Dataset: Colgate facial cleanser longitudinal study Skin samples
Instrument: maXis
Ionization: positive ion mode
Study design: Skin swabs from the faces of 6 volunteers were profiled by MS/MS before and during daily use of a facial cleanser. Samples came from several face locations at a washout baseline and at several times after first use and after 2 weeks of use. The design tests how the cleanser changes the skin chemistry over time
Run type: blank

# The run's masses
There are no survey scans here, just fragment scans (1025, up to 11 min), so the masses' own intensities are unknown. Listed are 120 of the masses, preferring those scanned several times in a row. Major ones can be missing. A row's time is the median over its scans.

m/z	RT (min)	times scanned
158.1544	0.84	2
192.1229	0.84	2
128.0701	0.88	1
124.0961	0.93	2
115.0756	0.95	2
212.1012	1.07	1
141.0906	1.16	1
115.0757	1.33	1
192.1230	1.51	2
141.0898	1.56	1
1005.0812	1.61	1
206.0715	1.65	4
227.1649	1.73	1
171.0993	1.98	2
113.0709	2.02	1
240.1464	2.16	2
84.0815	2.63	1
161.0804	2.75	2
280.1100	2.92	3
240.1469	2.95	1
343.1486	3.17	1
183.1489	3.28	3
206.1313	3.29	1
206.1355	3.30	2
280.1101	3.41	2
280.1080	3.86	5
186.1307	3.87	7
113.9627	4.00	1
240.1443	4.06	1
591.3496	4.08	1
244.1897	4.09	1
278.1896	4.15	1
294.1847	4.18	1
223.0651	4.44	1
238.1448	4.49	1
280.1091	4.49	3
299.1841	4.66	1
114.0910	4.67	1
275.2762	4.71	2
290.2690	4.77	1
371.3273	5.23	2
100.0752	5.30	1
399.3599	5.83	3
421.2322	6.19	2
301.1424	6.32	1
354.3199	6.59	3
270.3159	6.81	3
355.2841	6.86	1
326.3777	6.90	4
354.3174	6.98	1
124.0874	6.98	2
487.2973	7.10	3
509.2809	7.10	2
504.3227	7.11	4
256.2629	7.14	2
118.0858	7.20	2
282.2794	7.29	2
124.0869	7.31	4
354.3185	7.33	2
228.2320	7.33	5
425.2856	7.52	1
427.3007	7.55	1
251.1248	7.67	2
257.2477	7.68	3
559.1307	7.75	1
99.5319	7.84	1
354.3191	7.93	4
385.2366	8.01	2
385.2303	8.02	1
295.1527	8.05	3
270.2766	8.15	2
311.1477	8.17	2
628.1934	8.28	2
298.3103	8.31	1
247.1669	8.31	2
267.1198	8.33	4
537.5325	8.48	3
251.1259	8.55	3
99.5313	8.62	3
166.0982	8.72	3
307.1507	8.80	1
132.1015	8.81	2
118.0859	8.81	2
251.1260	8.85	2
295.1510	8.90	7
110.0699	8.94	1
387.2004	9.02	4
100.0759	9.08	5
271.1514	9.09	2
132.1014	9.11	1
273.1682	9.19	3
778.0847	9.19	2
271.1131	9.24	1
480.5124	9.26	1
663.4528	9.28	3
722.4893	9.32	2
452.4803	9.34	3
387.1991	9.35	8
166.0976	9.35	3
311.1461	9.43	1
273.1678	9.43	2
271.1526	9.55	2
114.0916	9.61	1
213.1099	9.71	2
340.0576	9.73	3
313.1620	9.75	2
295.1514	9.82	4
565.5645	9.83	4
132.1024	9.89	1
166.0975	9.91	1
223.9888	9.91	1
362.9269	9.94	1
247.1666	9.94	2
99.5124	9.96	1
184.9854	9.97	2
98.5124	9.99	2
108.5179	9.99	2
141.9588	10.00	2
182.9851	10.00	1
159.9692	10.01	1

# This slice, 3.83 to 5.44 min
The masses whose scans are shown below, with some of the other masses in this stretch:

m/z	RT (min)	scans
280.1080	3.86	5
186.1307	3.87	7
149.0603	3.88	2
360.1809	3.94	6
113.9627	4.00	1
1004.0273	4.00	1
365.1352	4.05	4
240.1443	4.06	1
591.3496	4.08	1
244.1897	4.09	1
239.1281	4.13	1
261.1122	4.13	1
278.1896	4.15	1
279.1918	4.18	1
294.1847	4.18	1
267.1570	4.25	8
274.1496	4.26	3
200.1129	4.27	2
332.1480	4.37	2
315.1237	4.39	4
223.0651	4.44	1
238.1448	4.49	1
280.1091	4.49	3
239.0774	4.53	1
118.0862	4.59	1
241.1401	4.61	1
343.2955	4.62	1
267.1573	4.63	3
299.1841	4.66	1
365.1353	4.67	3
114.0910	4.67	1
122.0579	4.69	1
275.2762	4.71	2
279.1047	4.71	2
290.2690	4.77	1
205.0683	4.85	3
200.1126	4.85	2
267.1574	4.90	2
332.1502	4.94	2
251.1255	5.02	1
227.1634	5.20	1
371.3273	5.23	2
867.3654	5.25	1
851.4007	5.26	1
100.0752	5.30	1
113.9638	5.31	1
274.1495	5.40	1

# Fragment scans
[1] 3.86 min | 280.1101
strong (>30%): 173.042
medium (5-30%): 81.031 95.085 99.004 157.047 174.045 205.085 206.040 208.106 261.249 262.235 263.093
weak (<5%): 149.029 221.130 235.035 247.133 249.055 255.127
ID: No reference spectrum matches. Ranked ion formulas (unconfirmed): C13H18N3O2S+, score 0.38.

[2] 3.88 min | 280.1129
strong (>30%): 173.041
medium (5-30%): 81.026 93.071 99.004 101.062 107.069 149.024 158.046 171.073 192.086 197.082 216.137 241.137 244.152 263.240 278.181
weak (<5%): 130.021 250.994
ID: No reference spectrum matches. Formula: undetermined. Fragments with one fitting formula: 107.069 C4H11O3+, 93.071 C7H9+.

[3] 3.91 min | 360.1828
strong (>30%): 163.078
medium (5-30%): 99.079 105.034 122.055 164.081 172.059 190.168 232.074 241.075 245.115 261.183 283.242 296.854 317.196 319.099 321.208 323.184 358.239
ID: Best ion formula, uncertain: C20H26NO5+. This ion alone may not settle the call. Some main peaks are unassigned, so the spectrum may be mixed.

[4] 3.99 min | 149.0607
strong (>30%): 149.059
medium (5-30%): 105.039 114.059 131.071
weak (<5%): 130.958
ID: Best ion formula, uncertain: C9H9O2+. May be an in-source fragment.

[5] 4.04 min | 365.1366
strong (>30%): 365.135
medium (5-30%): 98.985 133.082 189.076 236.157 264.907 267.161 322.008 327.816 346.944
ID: Composition C20H22NaO5+; not identified further. This ion alone may not settle the call.

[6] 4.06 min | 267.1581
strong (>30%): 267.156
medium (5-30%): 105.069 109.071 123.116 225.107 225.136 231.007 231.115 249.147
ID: Composition C15H23O4+; not identified further. A better scan would help confirm this.

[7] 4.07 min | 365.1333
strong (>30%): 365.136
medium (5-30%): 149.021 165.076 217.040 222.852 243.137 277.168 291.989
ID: [M+Na]+ of C20H22O5; a weak lead is Di(propylene glycol) dibenzoate, CC(COCC(C)OC(=O)c1ccccc1)OC(=O)c1ccccc1 or something close to it. This ion alone may not settle the call.

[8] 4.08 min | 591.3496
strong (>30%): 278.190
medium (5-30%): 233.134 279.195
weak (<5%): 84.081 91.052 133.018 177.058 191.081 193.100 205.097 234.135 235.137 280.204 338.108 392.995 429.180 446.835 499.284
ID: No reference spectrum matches. Ranked ion formulas (unconfirmed): C29H55N2O6S2+, score 0.08.

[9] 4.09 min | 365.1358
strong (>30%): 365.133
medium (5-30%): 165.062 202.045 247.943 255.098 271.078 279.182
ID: Best ion formula, uncertain: C20H22NaO5+. This ion alone may not settle the call.

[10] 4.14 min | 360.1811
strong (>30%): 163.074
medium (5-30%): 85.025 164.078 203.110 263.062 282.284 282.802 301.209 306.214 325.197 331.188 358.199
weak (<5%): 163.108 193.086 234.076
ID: Best ion formula, uncertain: C20H26NO5+. This ion alone may not settle the call.

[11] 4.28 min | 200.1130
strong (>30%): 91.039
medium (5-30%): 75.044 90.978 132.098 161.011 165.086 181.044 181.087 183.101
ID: Ion C6H18NO6+, likely [M+NH4]+ of C6H14O6; structure open. A better scan would help confirm this.

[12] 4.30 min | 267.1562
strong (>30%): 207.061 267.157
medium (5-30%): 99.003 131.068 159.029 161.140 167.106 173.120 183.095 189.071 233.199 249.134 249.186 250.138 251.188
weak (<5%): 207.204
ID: Best ion formula, uncertain: C15H23O4+. A better scan would help confirm this.

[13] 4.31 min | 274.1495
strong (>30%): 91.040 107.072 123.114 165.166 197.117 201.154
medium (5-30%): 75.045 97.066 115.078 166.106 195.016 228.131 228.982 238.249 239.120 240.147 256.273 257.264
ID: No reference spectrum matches. Formula: undetermined. Fragments with one fitting formula: 97.066 C6H9O+, 75.045 C3H7O2+.

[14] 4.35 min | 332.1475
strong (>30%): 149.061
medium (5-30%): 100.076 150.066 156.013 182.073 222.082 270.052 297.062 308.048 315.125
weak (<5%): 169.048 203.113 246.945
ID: Fragment formulas: 315.125 C18H19O5+, 169.048 C8H9O4+, 149.061 C9H9O2+. [M+NH4]+ of C18H18O5; a weak lead is Diethylene glycol dibenzoate, O=C(OCCOCCOC(=O)c1ccccc1)c1ccccc1 or something close to it.
Possible structures for C18H18O5 [M+NH4]+ (probability): Diethylene glycol dibenzoate, O=C(OCCOCCOC(=O)c1ccccc1)c1ccccc1: 37%; none of these: 63%

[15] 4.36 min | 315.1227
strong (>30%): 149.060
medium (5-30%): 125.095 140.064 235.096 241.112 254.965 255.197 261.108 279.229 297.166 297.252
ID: Assigned product ions: 149.060 C9H9O2+, 125.095 C8H13O+. Best ion formula, uncertain: C18H19O5+.

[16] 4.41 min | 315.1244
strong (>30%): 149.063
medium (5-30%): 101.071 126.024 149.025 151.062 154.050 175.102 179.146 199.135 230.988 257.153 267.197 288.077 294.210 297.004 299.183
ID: Best ion formula, uncertain: C18H19O5+. A better scan would help confirm this. Some main peaks are unassigned, so the spectrum may be mixed.

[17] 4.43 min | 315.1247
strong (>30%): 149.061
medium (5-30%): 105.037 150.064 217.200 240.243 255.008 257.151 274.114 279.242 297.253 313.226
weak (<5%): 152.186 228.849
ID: [M+H]+ of C18H18O5, probably Diethylene glycol dibenzoate, O=C(OCCOCCOC(=O)c1ccccc1)c1ccccc1. A better scan would help confirm this.
Possible structures for C18H18O5 [M+H]+ (probability): Diethylene glycol dibenzoate, O=C(OCCOCCOC(=O)c1ccccc1)c1ccccc1: 76%; none of these: 24%

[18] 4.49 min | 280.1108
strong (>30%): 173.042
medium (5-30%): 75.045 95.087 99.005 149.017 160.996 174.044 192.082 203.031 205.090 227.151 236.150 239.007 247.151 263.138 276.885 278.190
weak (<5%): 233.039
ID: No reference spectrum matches. Ranked ion formulas (unconfirmed): C13H18N3O2S+, score 0.10. Fragments with one fitting formula: 95.087 C7H11+, 75.045 C3H7O2+.

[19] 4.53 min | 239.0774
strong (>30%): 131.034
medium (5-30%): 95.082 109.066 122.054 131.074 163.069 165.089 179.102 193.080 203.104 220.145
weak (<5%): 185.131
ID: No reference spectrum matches. Ranked ion formulas (unconfirmed): C9H11N4O4+, score 0.27.

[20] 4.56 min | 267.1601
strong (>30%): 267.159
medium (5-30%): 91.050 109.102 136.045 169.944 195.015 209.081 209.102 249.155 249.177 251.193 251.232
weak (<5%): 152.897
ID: Best ion formula, uncertain: C15H23O4+. A better scan would help confirm this.

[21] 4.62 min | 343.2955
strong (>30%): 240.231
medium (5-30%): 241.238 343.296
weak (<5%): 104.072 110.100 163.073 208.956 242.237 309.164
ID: Composition C19H39N2O3+; not identified further. Class: Carboxylic acids and derivatives.

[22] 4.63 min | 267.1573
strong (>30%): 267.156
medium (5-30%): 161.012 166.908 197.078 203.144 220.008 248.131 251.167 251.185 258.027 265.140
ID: Best ion formula, uncertain: C15H23O4+. A better scan would help confirm this.

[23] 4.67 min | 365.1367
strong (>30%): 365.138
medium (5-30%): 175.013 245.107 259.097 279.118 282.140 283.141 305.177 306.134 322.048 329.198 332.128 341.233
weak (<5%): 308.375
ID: Best ion formula, uncertain: C20H22NaO5+. This ion alone may not settle the call.

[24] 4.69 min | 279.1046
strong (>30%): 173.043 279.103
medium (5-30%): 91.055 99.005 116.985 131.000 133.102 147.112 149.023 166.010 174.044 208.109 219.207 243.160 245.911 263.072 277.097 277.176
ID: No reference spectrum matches. Formula: undetermined. Fragments with one fitting formula: 147.112 C6H15N2O2+, 91.055 C7H7+.

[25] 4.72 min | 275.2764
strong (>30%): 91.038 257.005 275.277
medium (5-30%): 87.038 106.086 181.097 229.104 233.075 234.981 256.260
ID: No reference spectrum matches. Formula: undetermined.

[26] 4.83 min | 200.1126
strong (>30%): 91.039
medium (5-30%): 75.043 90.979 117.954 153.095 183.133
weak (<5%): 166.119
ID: Ion C6H18NO6+, likely [M+NH4]+ of C6H14O6; structure open.
Possible structures for C6H14O6 [M+NH4]+ (probability): dimethoxymethylperoxy(dimethoxy)methane, COC(OC)OOC(OC)OC: 13%; COOCCOOCCOOC (in silico): 3%; none of these: 84%

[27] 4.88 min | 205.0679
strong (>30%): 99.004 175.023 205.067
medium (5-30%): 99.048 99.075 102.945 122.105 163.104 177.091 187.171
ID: Best ion formula, uncertain: C6H14NaO6+.

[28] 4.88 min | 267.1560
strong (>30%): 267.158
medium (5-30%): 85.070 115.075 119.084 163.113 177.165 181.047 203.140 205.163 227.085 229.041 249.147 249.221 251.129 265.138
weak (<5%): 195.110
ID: Best ion formula, uncertain: C13H24NaO4+. A better scan would help confirm this.

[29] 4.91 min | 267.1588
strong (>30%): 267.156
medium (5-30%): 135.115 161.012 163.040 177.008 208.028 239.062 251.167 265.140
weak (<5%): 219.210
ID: Composition C15H23O4+; not identified further. A better scan would help confirm this.

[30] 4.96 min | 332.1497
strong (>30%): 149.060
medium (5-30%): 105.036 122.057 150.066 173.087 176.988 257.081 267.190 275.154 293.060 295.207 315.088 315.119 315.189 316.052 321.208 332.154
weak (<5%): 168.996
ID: [M+NH4]+ of C18H18O5, probably Diethylene glycol dibenzoate, O=C(OCCOCCOC(=O)c1ccccc1)c1ccccc1. A better scan would help confirm this.
Possible structures for C18H18O5 [M+NH4]+ (probability): Diethylene glycol dibenzoate, O=C(OCCOCCOC(=O)c1ccccc1)c1ccccc1: 73%; none of these: 27%

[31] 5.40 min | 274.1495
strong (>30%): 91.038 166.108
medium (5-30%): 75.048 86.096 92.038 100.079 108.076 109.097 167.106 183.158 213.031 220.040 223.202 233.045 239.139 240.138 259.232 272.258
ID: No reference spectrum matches. Formula: undetermined.

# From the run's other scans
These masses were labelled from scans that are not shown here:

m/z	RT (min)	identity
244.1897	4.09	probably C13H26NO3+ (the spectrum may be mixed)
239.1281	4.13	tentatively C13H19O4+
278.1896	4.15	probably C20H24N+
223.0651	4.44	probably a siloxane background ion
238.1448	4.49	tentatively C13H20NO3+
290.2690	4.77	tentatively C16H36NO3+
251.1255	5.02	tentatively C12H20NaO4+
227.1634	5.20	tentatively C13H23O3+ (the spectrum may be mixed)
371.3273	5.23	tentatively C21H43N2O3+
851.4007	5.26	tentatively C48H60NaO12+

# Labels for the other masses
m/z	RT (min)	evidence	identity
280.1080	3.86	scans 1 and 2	not assigned
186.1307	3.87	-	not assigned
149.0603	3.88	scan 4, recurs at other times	tentatively C9H9O2+ (perhaps background, or a peak's tail)
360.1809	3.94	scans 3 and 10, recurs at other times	tentatively C20H26NO5+ (the spectrum may be mixed) (perhaps background, or a peak's tail)
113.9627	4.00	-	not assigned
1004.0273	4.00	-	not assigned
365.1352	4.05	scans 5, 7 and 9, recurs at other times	tentatively Di(propylene glycol) dibenzoate or an isomer, C20H22O5 [M+Na]+, usually a lab contaminant (perhaps background, or a peak's tail)
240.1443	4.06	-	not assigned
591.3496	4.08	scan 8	not assigned
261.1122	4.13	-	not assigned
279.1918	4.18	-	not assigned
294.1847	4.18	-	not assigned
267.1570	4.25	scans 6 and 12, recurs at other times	probably C15H23O4+ (perhaps background, or a peak's tail)
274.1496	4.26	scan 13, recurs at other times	not assigned (perhaps background, or a peak's tail)
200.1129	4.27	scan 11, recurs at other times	probably C6H14O6 [M+NH4]+ (perhaps background, or a peak's tail)
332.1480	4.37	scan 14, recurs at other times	tentatively Diethylene glycol dibenzoate or an isomer, C18H18O5 [M+NH4]+, usually a lab contaminant (perhaps background, or a peak's tail)
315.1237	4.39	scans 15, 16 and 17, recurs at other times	likely Diethylene glycol dibenzoate, C18H18O5 [M+H]+, usually a lab contaminant (perhaps background, or a peak's tail)
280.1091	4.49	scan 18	not assigned
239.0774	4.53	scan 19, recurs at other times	not assigned (perhaps background, or a peak's tail)
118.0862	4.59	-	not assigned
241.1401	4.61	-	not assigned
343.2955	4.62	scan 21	C19H39N2O3+
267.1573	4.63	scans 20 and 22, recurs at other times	tentatively C15H23O4+ (perhaps background, or a peak's tail)
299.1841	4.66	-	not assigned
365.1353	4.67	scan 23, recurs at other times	tentatively C20H22NaO5+ (perhaps background, or a peak's tail)
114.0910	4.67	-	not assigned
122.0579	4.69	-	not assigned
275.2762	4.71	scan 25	not assigned
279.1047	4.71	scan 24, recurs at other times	not assigned (perhaps background, or a peak's tail)
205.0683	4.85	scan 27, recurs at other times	tentatively C6H14NaO6+ (perhaps background, or a peak's tail)
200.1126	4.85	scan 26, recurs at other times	probably C6H14O6 [M+NH4]+ (perhaps background, or a peak's tail)
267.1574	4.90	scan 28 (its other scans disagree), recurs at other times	tentatively C13H24NaO4+ (perhaps background, or a peak's tail)
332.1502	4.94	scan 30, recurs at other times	likely Diethylene glycol dibenzoate, C18H18O5 [M+NH4]+, usually a lab contaminant (perhaps background, or a peak's tail)
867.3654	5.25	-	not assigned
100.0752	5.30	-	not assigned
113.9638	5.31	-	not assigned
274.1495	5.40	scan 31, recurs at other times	not assigned (perhaps background, or a peak's tail)